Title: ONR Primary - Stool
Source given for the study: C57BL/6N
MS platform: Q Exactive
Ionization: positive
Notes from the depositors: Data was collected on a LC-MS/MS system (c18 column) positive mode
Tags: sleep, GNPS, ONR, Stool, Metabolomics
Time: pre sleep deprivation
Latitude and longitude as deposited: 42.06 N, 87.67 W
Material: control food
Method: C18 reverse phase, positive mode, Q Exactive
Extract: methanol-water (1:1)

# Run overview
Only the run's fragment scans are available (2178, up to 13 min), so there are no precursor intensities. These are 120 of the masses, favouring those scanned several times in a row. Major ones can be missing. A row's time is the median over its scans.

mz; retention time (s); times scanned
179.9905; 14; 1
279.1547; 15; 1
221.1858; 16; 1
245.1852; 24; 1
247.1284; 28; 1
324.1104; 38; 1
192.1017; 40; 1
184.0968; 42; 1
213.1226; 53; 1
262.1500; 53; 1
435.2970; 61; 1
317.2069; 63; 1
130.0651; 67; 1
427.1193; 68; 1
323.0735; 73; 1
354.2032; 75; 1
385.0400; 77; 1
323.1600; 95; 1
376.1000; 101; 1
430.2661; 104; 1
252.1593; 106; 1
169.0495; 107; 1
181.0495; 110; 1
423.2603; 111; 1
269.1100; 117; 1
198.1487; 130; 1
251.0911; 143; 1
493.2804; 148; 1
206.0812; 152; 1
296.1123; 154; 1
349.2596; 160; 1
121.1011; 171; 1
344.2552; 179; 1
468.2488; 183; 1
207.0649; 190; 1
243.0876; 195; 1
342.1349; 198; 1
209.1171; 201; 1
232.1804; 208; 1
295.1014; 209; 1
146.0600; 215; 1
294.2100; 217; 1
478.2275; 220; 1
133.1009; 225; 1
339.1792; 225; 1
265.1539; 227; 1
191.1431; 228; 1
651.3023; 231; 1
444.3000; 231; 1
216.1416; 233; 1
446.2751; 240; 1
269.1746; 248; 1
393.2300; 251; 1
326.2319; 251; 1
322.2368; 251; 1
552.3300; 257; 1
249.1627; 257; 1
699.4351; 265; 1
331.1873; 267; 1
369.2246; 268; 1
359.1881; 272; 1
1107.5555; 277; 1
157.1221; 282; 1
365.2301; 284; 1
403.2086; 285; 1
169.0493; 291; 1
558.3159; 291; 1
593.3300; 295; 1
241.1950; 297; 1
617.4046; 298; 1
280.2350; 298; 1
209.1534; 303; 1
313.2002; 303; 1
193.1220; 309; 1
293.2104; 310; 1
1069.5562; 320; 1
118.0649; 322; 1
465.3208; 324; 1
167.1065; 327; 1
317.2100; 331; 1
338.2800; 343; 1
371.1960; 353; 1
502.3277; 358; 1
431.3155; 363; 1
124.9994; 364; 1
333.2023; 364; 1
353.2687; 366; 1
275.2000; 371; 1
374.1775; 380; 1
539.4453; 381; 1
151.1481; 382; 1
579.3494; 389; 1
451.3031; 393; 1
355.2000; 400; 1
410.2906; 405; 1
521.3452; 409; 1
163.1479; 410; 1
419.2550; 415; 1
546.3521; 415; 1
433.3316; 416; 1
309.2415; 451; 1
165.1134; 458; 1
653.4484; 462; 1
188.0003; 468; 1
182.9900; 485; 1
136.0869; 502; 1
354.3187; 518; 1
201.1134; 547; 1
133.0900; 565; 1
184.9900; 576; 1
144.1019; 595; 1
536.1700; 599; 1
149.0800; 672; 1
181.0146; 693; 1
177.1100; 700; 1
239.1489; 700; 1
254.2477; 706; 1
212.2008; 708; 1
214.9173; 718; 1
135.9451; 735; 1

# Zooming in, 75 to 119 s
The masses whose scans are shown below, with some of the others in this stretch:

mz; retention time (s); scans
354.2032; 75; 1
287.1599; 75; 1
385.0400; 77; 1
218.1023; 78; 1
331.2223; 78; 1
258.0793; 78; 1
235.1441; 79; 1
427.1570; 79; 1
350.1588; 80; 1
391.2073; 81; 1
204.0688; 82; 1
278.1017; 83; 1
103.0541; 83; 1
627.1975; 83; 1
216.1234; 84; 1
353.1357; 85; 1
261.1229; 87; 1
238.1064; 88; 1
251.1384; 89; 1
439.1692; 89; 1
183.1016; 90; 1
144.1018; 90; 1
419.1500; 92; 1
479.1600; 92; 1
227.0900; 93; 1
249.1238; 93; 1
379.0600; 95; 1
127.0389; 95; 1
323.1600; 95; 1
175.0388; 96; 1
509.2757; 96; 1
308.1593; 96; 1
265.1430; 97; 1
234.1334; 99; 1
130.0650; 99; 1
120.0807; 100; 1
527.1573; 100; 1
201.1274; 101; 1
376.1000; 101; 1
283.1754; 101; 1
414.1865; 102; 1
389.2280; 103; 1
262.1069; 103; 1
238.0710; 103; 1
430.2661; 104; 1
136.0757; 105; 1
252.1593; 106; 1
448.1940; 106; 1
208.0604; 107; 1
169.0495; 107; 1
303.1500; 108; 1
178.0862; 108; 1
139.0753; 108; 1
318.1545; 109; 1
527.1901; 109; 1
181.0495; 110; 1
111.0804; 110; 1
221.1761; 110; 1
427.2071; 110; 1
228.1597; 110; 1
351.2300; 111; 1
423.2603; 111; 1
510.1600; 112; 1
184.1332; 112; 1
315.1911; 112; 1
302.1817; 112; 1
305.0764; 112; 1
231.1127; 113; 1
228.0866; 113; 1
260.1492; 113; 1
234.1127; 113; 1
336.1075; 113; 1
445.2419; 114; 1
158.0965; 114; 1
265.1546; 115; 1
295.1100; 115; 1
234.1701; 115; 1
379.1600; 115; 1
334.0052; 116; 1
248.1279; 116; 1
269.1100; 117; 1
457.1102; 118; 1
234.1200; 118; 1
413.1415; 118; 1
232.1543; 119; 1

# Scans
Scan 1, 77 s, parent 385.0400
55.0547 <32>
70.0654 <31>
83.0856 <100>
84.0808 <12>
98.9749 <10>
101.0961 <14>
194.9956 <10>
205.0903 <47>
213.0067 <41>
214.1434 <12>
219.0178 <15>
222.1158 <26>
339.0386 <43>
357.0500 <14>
Fragments with one fitting formula: 101.0961 C6H13O+, 84.0808 C5H10N+, 83.0856 C6H11+, 70.0654 C4H8N+, 55.0547 C4H7+. Formula: undetermined. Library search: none.

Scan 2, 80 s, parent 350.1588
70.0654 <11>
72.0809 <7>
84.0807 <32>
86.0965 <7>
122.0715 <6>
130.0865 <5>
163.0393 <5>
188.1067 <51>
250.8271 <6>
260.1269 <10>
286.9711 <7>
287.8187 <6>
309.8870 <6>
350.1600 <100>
Neutral losses: C6H10O5 to 188.1067. Fragments with one fitting formula: 130.0865 C6H12NO2+, 122.0715 C6H8N3+, 86.0965 C5H12N+, 84.0807 C5H10N+, 72.0809 C4H10N+, 70.0654 C4H8N+. Formula: undetermined. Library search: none.

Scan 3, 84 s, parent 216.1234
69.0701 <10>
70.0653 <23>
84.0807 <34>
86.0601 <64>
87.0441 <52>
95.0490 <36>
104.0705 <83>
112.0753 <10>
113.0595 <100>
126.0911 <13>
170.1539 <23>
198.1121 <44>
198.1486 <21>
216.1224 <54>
Ion formula C10H18NO4+; adduct and structure open.
Candidates, with the chance of each: Fuscoatramide, CC(=CC(=O)NCCCC(=O)O)CCO as [M+H]+: 0.08 | Hopantenic acid, CC(C)(CO)C(O)C(=O)NCCCC(=O)O as [M+H-H2O]+: 0.06 | something else: 0.86
Annotated peaks: 69.0701 C5H9+ | 70.0653 C4H8N+ | 84.0807 C5H10N+ | 86.0601 C4H8NO+ | 87.0441 C4H7O2+ | 95.0490 C6H7O+ | 104.0705 C4H10NO2+ | 112.0753 C6H10NO+ | 113.0595 C6H9O2+ | 126.0911 C7H12NO+ loss of C3H6O3 | 198.1121 C10H16NO3+ loss of H2O | 216.1224 C10H18NO4+ (precursor)

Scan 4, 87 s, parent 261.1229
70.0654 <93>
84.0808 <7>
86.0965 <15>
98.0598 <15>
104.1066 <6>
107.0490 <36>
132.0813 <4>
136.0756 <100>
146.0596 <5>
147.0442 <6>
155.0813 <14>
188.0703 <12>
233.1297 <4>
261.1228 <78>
Tentative: cyclo(tyrosyl-prolyl) (C14H16N2O3, [M+H]+), O=C1C(Cc2ccc(O)cc2)N=C(O)C2CCCN12, or a close isomer. (Organic acids and derivatives > Carboxylic acids and derivatives).
Annotated peaks: 70.0654 C4H8N+ | 98.0598 C5H8NO+ | 107.0490 C7H7O+ | 136.0756 C8H10NO+ | 147.0442 C9H7O2+ | 155.0813 C7H11N2O2+ | 261.1228 C14H17N2O3+ (precursor)

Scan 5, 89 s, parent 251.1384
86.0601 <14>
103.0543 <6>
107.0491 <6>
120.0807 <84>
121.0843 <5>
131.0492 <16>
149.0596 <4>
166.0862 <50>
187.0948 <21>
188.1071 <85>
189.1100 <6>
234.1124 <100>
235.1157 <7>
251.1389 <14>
Ion C13H19N2O3+, likely [M+H]+ of C13H18N2O3; structure open. Likely class: Carboxylic acids and derivatives.
Candidates for C13H18N2O3 [M+H]+, with the chance of each: 2-(4-aminobutanoylamino)-3-phenylpropanoic acid, NCCCC(=O)NC(Cc1ccccc1)C(=O)O (in silico): 0.21 | something else: 0.79
Annotated peaks: 86.0601 C4H8NO+ | 103.0543 C8H7+ | 107.0491 C7H7O+ | 120.0807 C8H10N+ | 131.0492 C9H7O+ | 166.0862 C9H12NO2+ loss of C4H7NO | 188.1071 C12H14NO+ loss of CH5NO2 | 234.1124 C13H16NO3+ loss of NH3 | 251.1389 C13H19N2O3+ (precursor)

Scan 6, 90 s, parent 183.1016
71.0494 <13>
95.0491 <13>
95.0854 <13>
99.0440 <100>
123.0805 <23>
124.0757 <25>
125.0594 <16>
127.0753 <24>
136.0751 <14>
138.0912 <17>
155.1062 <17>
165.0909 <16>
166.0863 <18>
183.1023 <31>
Ion formula C10H15O3+; adduct and structure open.
Annotated peaks: 71.0494 C4H7O+ | 95.0491 C6H7O+ loss of C4H8O2 | 95.0854 C7H11+ loss of C3H4O3 | 99.0440 C5H7O2+ loss of C5H8O | 123.0805 C8H11O+ loss of C2H4O2 | 125.0594 C7H9O2+ loss of C3H6O | 127.0753 C7H11O2+ loss of C3H4O | 155.1062 C9H15O2+ loss of CO | 165.0909 C10H13O2+ loss of H2O | 183.1023 C10H15O3+ (precursor)

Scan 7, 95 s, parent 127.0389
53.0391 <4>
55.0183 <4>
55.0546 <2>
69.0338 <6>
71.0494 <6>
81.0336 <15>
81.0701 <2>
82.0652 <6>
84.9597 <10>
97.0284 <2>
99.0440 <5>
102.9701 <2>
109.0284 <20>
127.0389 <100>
Ion formula C6H7O3+; adduct and structure open.
Annotated peaks: 53.0391 C4H5+ loss of C2H2O3 | 55.0183 C3H3O+ loss of C3H4O2 | 55.0546 C4H7+ loss of C2O3 | 69.0338 C4H5O+ loss of C2H2O2 | 71.0494 C4H7O+ loss of C2O2 | 81.0336 C5H5O+ loss of CH2O2 | 97.0284 C5H5O2+ loss of CH2O | 99.0440 C5H7O2+ loss of CO | 109.0284 C6H5O2+ loss of H2O | 127.0389 C6H7O3+ (precursor)

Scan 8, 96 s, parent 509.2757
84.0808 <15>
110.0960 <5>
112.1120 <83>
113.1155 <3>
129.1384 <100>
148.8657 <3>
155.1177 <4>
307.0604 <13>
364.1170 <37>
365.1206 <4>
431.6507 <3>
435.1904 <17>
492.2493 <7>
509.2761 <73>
Ion C28H37N4O5+, likely [M+H]+ of C28H36N4O5; structure open.
Annotated peaks: 84.0808 C5H10N+ | 110.0960 C7H12N+ | 112.1120 C7H14N+ | 129.1384 C7H17N2+ | 155.1177 C8H15N2O+ | 307.0604 C18H11O5+ | 364.1170 C21H18NO5+ | 435.1904 C25H27N2O5+ loss of C3H10N2 | 492.2493 C28H34N3O5+ loss of NH3 | 509.2761 C28H37N4O5+ (precursor)

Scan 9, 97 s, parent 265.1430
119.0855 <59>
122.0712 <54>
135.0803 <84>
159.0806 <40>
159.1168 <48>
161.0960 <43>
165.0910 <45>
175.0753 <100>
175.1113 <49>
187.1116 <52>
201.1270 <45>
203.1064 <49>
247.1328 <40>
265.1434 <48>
Precursor ion composition C15H21O4+; no structure assigned.
Annotated peaks: 119.0855 C9H11+ | 135.0803 C9H11O+ | 159.0806 C11H11O+ | 159.1168 C12H15+ | 161.0960 C11H13O+ | 165.0910 C10H13O2+ | 175.0753 C11H11O2+ loss of C4H10O2 | 175.1113 C12H15O+ loss of C3H6O3 | 187.1116 C13H15O+ loss of C2H6O3 | 201.1270 C14H17O+ loss of CH2O2 + H2O | 203.1064 C13H15O2+ loss of C2H6O2 | 247.1328 C15H19O3+ loss of H2O | 265.1434 C15H21O4+ (precursor)

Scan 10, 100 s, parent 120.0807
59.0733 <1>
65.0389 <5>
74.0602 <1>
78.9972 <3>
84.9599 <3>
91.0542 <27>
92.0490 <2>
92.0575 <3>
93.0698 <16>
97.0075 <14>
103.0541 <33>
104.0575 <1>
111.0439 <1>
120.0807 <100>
Ion formula C8H10N+; adduct and structure open.
Annotated peaks: 65.0389 C5H5+ loss of C3H5N | 91.0542 C7H7+ loss of CH3N | 92.0490 C6H6N+ loss of C2H4 | 93.0698 C7H9+ loss of HCN | 103.0541 C8H7+ loss of NH3 | 120.0807 C8H10N+ (precursor)

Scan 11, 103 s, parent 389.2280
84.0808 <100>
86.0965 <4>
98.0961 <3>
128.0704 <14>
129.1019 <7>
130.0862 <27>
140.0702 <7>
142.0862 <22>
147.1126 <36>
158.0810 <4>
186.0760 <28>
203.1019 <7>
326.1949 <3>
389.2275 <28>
Ion C18H33N2O7+, likely [M+H]+ of C18H32N2O7; structure open. Likely class: Carboxylic acids and derivatives.
Annotated peaks: 84.0808 C5H10N+ | 128.0704 C6H10NO2+ | 129.1019 C6H13N2O+ | 130.0862 C6H12NO2+ | 140.0702 C7H10NO2+ | 142.0862 C7H12NO2+ | 147.1126 C6H15N2O2+ | 158.0810 C7H12NO3+ | 186.0760 C8H12NO4+ | 203.1019 C8H15N2O4+ | 389.2275 C18H33N2O7+ (precursor)

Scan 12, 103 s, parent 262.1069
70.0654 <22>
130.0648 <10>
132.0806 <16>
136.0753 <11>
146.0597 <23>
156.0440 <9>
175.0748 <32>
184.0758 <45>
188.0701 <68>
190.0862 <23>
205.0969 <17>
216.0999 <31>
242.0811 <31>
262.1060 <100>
C14H16NO4+ fits the precursor's mass; [M+H]+ of C14H15NO4. Structure not assigned.
Annotated peaks: 70.0654 C4H8N+ | 130.0648 C9H8N+ | 132.0806 C9H10N+ | 136.0753 C8H10NO+ | 146.0597 C9H8NO+ | 156.0440 C10H6NO+ | 175.0748 C11H11O2+ loss of C3H5NO2 | 184.0758 C12H10NO+ loss of C2H6O3 | 188.0701 C11H10NO2+ loss of C3H6O2 | 190.0862 C11H12NO2+ loss of C3H4O2 | 262.1060 C14H16NO4+ (precursor)

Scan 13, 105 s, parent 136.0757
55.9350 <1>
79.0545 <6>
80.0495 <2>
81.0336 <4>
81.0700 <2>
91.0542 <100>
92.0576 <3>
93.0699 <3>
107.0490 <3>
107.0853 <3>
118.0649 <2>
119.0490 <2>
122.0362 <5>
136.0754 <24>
Ion formula C8H10NO+; adduct and structure open.
Annotated peaks: 79.0545 C6H7+ loss of C2H3NO | 91.0542 C7H7+ loss of CH3NO | 136.0754 C8H10NO+ (precursor)

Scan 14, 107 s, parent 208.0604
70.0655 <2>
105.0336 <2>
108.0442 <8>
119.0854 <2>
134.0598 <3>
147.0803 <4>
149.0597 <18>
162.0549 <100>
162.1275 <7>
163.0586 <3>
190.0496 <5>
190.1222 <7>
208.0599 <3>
Ion formula C10H10NO4+; adduct and structure open.
Annotated peaks: 108.0442 C6H6NO+ | 149.0597 C9H9O2+ loss of CHNO2 | 162.0549 C9H8NO2+ loss of CH2O2 | 190.0496 C10H8NO3+ loss of H2O | 208.0599 C10H10NO4+ (precursor)

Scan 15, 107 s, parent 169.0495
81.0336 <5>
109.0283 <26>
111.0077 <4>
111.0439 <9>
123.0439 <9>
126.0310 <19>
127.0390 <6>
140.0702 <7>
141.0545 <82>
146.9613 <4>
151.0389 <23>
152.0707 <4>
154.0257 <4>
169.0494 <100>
Ion formula C8H9O4+; adduct and structure open.
Annotated peaks: 81.0336 C5H5O+ loss of C3H4O3 | 109.0283 C6H5O2+ loss of C2H4O2 | 111.0077 C5H3O3+ loss of C3H6O | 111.0439 C6H7O2+ loss of C2H2O2 | 123.0439 C7H7O2+ loss of CH2O2 | 126.0310 C6H6O3+• | 127.0390 C6H7O3+ loss of C2H2O | 141.0545 C7H9O3+ loss of CO | 151.0389 C8H7O3+ loss of H2O | 169.0494 C8H9O4+ (precursor)

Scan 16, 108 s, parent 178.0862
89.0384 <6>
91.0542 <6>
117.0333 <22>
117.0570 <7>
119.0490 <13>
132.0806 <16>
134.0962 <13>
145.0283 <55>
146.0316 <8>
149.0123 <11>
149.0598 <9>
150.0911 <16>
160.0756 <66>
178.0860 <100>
Ion formula C10H12NO2+; adduct and structure open.
Annotated peaks: 89.0384 C7H5+ loss of C3H7NO2 | 91.0542 C7H7+ loss of C3H5NO2 | 117.0333 C8H5O+ loss of C2H7NO | 117.0570 C8H7N+• | 119.0490 C8H7O+ loss of C2H5NO | 132.0806 C9H10N+ loss of CH2O2 | 134.0962 C9H12N+ loss of CO2 | 149.0598 C9H9O2+ loss of CH3N | 150.0911 C9H12NO+ loss of CO | 160.0756 C10H10NO+ loss of H2O | 178.0860 C10H12NO2+ (precursor)

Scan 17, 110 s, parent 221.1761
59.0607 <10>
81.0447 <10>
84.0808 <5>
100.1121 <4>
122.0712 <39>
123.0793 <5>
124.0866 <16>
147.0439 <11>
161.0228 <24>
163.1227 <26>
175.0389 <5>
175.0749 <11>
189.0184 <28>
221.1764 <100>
Fragments with one fitting formula: 163.1227 C10H15N2+, 124.0866 C6H10N3+, 122.0712 C6H8N3+, 100.1121 C6H14N+, 84.0808 C5H10N+, 81.0447 C4H5N2+, 59.0607 C2H7N2+. Formula: undetermined. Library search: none.

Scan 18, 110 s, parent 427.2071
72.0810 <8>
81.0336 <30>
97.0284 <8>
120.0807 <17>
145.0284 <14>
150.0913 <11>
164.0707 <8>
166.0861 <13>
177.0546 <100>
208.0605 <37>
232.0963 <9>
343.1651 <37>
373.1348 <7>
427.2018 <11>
Ion C20H31N2O8+, likely [M+H]+ of C20H30N2O8; structure open.
Candidates for C20H30N2O8 [M+H]+, with the chance of each: COc1cc(C=CC(=O)NCCCCNCC(=O)C(O)C(O)C(O)CO)ccc1O (in silico): 0.18 | something else: 0.82
Annotated peaks: 72.0810 C4H10N+ | 81.0336 C5H5O+ | 97.0284 C5H5O2+ | 120.0807 C8H10N+ | 145.0284 C9H5O2+ | 150.0913 C9H12NO+ | 164.0707 C9H10NO2+ | 166.0861 C9H12NO2+ | 177.0546 C10H9O3+ | 208.0605 C10H10NO4+ | 232.0963 C13H14NO3+ | 343.1651 C19H23N2O4+

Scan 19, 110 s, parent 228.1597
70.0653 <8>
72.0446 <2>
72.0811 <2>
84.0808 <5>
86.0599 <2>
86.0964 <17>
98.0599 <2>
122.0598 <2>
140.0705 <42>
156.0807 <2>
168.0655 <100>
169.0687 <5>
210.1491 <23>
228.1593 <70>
Ion formula probably C12H22NO3+.

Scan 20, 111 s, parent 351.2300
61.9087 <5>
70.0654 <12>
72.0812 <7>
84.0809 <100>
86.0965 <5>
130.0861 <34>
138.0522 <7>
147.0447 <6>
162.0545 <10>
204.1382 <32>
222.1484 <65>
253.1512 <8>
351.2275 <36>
Fragments with one fitting formula: 130.0861 C6H12NO2+, 86.0965 C5H12N+, 84.0809 C5H10N+, 72.0812 C4H10N+, 70.0654 C4H8N+. Formula: undetermined. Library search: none.

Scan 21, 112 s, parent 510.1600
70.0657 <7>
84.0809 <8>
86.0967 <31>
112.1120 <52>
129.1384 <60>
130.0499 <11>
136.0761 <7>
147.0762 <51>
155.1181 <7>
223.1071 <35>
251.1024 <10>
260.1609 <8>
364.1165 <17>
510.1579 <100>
Fragments with one fitting formula: 155.1181 C8H15N2O+, 147.0762 C5H11N2O3+, 136.0761 C8H10NO+, 130.0499 C5H8NO3+, 129.1384 C7H17N2+, 112.1120 C7H14N+, 86.0967 C5H12N+, 84.0809 C5H10N+, 70.0657 C4H8N+. Formula: undetermined. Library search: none.

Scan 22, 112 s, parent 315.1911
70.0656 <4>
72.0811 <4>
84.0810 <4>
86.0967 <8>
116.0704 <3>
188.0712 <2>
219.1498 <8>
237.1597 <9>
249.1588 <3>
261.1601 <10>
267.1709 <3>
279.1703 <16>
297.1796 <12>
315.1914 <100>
Ion formula C15H27N2O5+; adduct and structure open.
Annotated peaks: 70.0656 C4H8N+ | 72.0811 C4H10N+ | 84.0810 C5H10N+ | 86.0967 C5H12N+ | 116.0704 C5H10NO2+ | 219.1498 C13H19N2O+ | 237.1597 C13H21N2O2+ loss of C2H6O3 | 249.1588 C14H21N2O2+ | 261.1601 C15H21N2O2+ loss of 3 H2O | 267.1709 C14H23N2O3+ loss of CH4O2 | 279.1703 C15H23N2O3+ loss of 2 H2O | 315.1914 C15H27N2O5+ (precursor)

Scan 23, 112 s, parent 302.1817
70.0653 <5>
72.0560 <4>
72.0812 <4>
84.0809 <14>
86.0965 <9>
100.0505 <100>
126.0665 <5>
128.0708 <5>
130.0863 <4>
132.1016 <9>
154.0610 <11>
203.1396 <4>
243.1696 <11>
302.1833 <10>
Ion formula probably C12H24N5O4+.
Annotated peaks: 70.0653 C4H8N+ | 84.0809 C5H10N+ | 86.0965 C5H12N+ | 100.0505 C3H6N3O+ | 126.0665 C5H8N3O+ | 128.0708 C6H10NO2+ | 132.1016 C6H14NO2+ | 154.0610 C6H8N3O2+ | 203.1396 C9H19N2O3+ loss of C3H5N3O | 302.1833 C12H24N5O4+ (precursor)

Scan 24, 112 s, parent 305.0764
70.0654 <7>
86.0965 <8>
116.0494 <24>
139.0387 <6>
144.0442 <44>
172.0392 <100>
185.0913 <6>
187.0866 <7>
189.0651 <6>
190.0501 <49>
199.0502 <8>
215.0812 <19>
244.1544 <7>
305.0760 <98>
Ion C14H13N2O6+, likely [M+H]+ of C14H12N2O6; structure open.
Candidates for C14H12N2O6 [M+H]+, with the chance of each: 2-(2-oxo-1,2-dihydroquinoline-4-carboxamido)succinic acid, O=C(O)CC(NC(=O)c1cc(O)nc2ccccc12)C(=O)O: 0.14 | something else: 0.86
Annotated peaks: 70.0654 C4H8N+ | 116.0494 C8H6N+ | 139.0387 C7H7O3+ | 144.0442 C9H6NO+ | 172.0392 C10H6NO2+ | 187.0866 C11H11N2O+ | 189.0651 C10H9N2O2+ | 190.0501 C10H8NO3+ | 199.0502 C11H7N2O2+ | 215.0812 C12H11N2O2+ loss of C2H2O4 | 305.0760 C14H13N2O6+ (precursor)

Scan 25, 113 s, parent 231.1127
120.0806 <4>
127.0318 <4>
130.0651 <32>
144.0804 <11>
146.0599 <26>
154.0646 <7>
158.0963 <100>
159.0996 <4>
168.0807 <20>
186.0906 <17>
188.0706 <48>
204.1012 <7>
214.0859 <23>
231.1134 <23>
Neutral formula C13H14N2O2 ([M+H]+); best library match Tetrahydroharman-3-carboxylic acid, SMILES CC1NC(C(=O)O)Cc2c1[nH]c1ccccc21.
Annotated peaks: 130.0651 C9H8N+ indolylmethyl (quinolinium) | 144.0804 C10H10N+ loss of C3H5NO2 | 146.0599 C9H8NO+ loss of C4H7NO | 154.0646 C11H8N+ loss of C2H7NO2 | 158.0963 C11H12N+ loss of C2H3NO2 | 168.0807 C12H10N+ loss of CH5NO2 | 188.0706 C11H10NO2+ loss of C2H5N | 214.0859 C13H12NO2+ loss of NH3 | 231.1134 C13H15N2O2+ (precursor)

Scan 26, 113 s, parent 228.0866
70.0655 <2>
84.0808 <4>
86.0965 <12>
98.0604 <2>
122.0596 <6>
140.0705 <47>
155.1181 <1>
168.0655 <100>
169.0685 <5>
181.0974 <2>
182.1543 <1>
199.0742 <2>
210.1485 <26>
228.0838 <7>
Ion formula C10H14NO5+; adduct and structure open.
Annotated peaks: 84.0808 C5H10N+ | 122.0596 C7H8NO+ | 140.0705 C7H10NO2+ loss of C3H4O3 | 168.0655 C8H10NO3+ loss of C2H4O2 | 228.0838 C10H14NO5+ (precursor)

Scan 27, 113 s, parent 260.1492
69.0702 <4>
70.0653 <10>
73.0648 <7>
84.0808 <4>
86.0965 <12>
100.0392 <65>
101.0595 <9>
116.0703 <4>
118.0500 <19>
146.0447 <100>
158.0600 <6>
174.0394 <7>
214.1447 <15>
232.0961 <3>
Ion C12H22NO5+, likely [M+H]+ of C12H21NO5; structure open. Likely class: Carboxylic acids and derivatives.
Candidates for C12H21NO5 [M+H]+, with the chance of each: CCCCCC(=O)CC(NC(C)C(=O)O)C(=O)O (in silico): 0.20 | something else: 0.80
Annotated peaks: 70.0653 C4H8N+ | 73.0648 C4H9O+ | 86.0965 C5H12N+ | 100.0392 C4H6NO2+ | 101.0595 C5H9O2+ | 118.0500 C4H8NO3+ | 146.0447 C5H8NO4+ | 158.0600 C10H8NO+ | 174.0394 C6H8NO5+ loss of C6H14

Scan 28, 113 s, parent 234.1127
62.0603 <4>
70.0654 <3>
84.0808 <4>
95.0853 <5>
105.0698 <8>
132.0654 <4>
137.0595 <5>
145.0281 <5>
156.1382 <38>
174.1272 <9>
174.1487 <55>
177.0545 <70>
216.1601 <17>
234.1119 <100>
Ion formula C13H16NO3+; adduct and structure open. A better scan would help confirm this.

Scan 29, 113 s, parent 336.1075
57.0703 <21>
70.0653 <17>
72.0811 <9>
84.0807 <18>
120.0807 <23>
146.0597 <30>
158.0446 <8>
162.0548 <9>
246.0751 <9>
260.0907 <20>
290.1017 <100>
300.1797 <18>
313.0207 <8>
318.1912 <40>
Ion formula probably C16H18NO7+.
Annotated peaks: 57.0703 C4H9+ | 70.0653 C4H8N+ | 72.0811 C4H10N+ | 84.0807 C5H10N+ | 120.0807 C8H10N+ | 146.0597 C9H8NO+ | 158.0446 C6H8NO4+ | 162.0548 C9H8NO2+ | 246.0751 C13H12NO4+ loss of C3H6O3 | 260.0907 C14H14NO4+ loss of C2H4O3 | 290.1017 C15H16NO5+ loss of CH2O2

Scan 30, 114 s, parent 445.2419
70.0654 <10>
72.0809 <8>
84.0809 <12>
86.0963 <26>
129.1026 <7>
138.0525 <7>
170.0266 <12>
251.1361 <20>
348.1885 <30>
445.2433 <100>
Ion formula probably C21H34N4NaO5+.
Annotated peaks: 70.0654 C4H8N+ | 72.0809 C4H10N+ | 84.0809 C5H10N+ | 86.0963 C5H12N+ | 129.1026 C6H13N2O+ | 138.0525 C5H9NNaO2+ | 251.1361 C11H20N2NaO3+ | 348.1885 C16H27N3NaO4+ loss of C5H7NO | 445.2433 C21H34N4NaO5+ (precursor)

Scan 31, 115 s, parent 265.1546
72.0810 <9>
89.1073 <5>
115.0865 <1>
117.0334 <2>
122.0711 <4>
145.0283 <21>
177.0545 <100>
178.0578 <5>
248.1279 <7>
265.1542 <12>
C14H20N2O3, seen as [M+H]+. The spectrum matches Feruloylputrescine, COc1cc(C=CC(=O)NCCCCN)ccc1O (MSI level 2). No standard was run, so an isomer is possible. Compound class: Phenylpropanoids and polyketides > Cinnamic acids and derivatives.
Annotated peaks: 72.0810 C4H10N+ from *CCCCN | 89.1073 C4H13N2+ from *NCCCCN | 115.0865 C5H11N2O+ from *C(=O)NCCCCN | 117.0334 C8H5O+ | 145.0283 C9H5O2+ | 177.0545 C10H9O3+ feruloyl acylium | 248.1279 C14H18NO3+ loss of NH3 | 265.1542 C14H21N2O3+ (precursor)

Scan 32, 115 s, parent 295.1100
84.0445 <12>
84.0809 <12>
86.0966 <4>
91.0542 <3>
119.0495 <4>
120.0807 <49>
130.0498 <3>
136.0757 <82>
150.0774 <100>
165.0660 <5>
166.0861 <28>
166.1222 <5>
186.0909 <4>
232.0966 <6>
Fragments with one fitting formula: 150.0774 C6H8N5+, 136.0757 C8H10NO+, 120.0807 C8H10N+, 84.0809 C5H10N+, 84.0445 C4H6NO+. Formula: undetermined. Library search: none.

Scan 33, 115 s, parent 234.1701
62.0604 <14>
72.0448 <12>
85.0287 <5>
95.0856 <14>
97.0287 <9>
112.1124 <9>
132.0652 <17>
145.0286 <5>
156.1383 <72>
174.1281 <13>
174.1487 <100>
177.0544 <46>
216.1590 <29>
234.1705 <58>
Ion C11H24NO4+, likely [M+H]+ of C11H23NO4; structure open.
Candidates for C11H23NO4 [M+H]+, with the chance of each: CCCCCC(O)C(CC(=O)O)NCCO (in silico): 0.10 | something else: 0.90
Annotated peaks: 62.0604 C2H8NO+ | 72.0448 C3H6NO+ | 85.0287 C4H5O2+ | 95.0856 C7H11+ | 97.0287 C5H5O2+ | 112.1124 C7H14N+ | 132.0652 C5H10NO3+ | 156.1383 C9H18NO+ loss of C2H6O3 | 174.1487 C9H20NO2+ loss of C2H4O2 | 216.1590 C11H22NO3+ loss of H2O | 234.1705 C11H24NO4+ (precursor)

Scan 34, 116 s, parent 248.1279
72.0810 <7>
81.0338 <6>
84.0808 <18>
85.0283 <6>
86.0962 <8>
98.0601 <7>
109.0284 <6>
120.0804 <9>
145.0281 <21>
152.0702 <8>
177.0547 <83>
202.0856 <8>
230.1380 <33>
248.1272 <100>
Appears at about the same time as scan 31, and the two masses fit one molecule, C14H20N2O3, as [M+H]+ there and [M+H-NH3]+ here. That would make the ion C14H18NO3+.
Candidates for C14H17NO3 [M+H]+, with the chance of each: COc1cc(C=CC(=O)N2CCCC2)ccc1O: 0.45 | something else: 0.55
Annotated peaks: 72.0810 C4H10N+ | 81.0338 C5H5O+ | 84.0808 C5H10N+ | 85.0283 C4H5O2+ | 86.0962 C5H12N+ | 98.0601 C5H8NO+ | 109.0284 C6H5O2+ | 120.0804 C8H10N+ | 145.0281 C9H5O2+ | 152.0702 C8H10NO2+ loss of C6H8O | 177.0547 C10H9O3+ loss of C4H9N | 202.0856 C12H12NO2+ loss of C2H6O | 248.1272 C14H18NO3+ (precursor)

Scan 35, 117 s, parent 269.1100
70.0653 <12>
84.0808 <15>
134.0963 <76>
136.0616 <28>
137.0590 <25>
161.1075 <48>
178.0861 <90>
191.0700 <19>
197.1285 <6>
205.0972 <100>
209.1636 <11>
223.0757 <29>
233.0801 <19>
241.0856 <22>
Fragments with one fitting formula: 136.0616 C5H6N5+, 84.0808 C5H10N+, 70.0653 C4H8N+. Formula: undetermined. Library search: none.

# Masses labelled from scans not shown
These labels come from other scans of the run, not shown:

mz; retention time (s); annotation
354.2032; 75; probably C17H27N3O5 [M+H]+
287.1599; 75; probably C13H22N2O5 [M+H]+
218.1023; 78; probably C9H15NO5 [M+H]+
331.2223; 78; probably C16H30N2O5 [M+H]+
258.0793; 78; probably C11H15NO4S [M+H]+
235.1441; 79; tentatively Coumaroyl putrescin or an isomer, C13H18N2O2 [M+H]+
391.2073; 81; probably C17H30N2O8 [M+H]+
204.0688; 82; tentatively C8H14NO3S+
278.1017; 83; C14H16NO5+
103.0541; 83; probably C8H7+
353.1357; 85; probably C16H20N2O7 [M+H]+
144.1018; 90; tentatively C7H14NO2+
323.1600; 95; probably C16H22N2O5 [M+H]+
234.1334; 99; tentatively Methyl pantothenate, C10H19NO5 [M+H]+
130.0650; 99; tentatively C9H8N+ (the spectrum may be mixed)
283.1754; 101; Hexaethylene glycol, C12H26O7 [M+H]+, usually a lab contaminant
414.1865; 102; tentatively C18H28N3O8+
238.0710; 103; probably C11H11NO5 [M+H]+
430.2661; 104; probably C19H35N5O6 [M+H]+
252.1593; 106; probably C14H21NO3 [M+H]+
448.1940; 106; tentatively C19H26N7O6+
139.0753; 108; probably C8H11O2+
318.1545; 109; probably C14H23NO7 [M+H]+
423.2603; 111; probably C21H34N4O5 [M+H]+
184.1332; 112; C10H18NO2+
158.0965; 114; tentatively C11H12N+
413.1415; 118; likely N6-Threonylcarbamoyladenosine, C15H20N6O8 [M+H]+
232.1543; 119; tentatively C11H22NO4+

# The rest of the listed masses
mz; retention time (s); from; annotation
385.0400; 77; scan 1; no label
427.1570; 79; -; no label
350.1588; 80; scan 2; no label
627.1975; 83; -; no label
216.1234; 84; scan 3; C10H18NO4+
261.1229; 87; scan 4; tentatively cyclo(tyrosyl-prolyl) or an isomer, C14H16N2O3 [M+H]+
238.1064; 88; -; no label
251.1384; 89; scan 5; probably C13H18N2O3 [M+H]+
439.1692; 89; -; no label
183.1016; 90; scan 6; C10H15O3+
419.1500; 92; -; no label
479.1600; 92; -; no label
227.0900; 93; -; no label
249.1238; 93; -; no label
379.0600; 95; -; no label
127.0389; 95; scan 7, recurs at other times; C6H7O3+ (perhaps background, or a peak's tail)
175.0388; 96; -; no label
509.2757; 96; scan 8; probably C28H36N4O5 [M+H]+
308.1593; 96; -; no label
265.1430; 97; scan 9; C15H21O4+
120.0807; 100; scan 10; C8H10N+
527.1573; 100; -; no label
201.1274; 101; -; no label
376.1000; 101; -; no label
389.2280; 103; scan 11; probably C18H32N2O7 [M+H]+
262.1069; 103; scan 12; probably C14H15NO4 [M+H]+
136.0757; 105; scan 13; C8H10NO+
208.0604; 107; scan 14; C10H10NO4+
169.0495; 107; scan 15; C8H9O4+
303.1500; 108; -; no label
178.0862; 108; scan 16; C10H12NO2+
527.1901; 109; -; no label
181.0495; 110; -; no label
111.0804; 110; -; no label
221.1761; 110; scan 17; no label
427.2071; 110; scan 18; probably C20H30N2O8 [M+H]+
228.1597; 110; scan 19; tentatively C12H22NO3+
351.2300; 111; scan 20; no label
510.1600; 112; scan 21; no label
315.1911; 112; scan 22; C15H27N2O5+
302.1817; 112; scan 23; tentatively C12H24N5O4+
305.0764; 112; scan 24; probably C14H12N2O6 [M+H]+
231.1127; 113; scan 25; putatively Tetrahydroharman-3-carboxylic acid, C13H14N2O2 [M+H]+
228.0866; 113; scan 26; C10H14NO5+
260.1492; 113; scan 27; probably C12H21NO5 [M+H]+
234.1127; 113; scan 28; probably C13H16NO3+
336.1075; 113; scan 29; tentatively C16H18NO7+
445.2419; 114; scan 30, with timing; probably [M+Na]+ of the molecule that gives 423.2603 (C21H34N4O5)
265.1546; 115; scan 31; putatively Feruloylputrescine, C14H20N2O3 [M+H]+
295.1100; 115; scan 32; no label
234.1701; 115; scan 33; probably C11H23NO4 [M+H]+
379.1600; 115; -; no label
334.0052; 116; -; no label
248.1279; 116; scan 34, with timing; probably [M+H-NH3]+ of the molecule that gives 265.1546 (putatively Feruloylputrescine)
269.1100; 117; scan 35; no label
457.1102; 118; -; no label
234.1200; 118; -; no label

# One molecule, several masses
- At 111 s, 2 masses probably come from one molecule, C21H34N4O5: 423.2603 [M+H]+ and 445.2419 [M+Na]+.
- At 115 s, 2 masses probably come from one molecule, putatively Feruloylputrescine (C14H20N2O3): 265.1546 [M+H]+ and 248.1279 [M+H-NH3]+.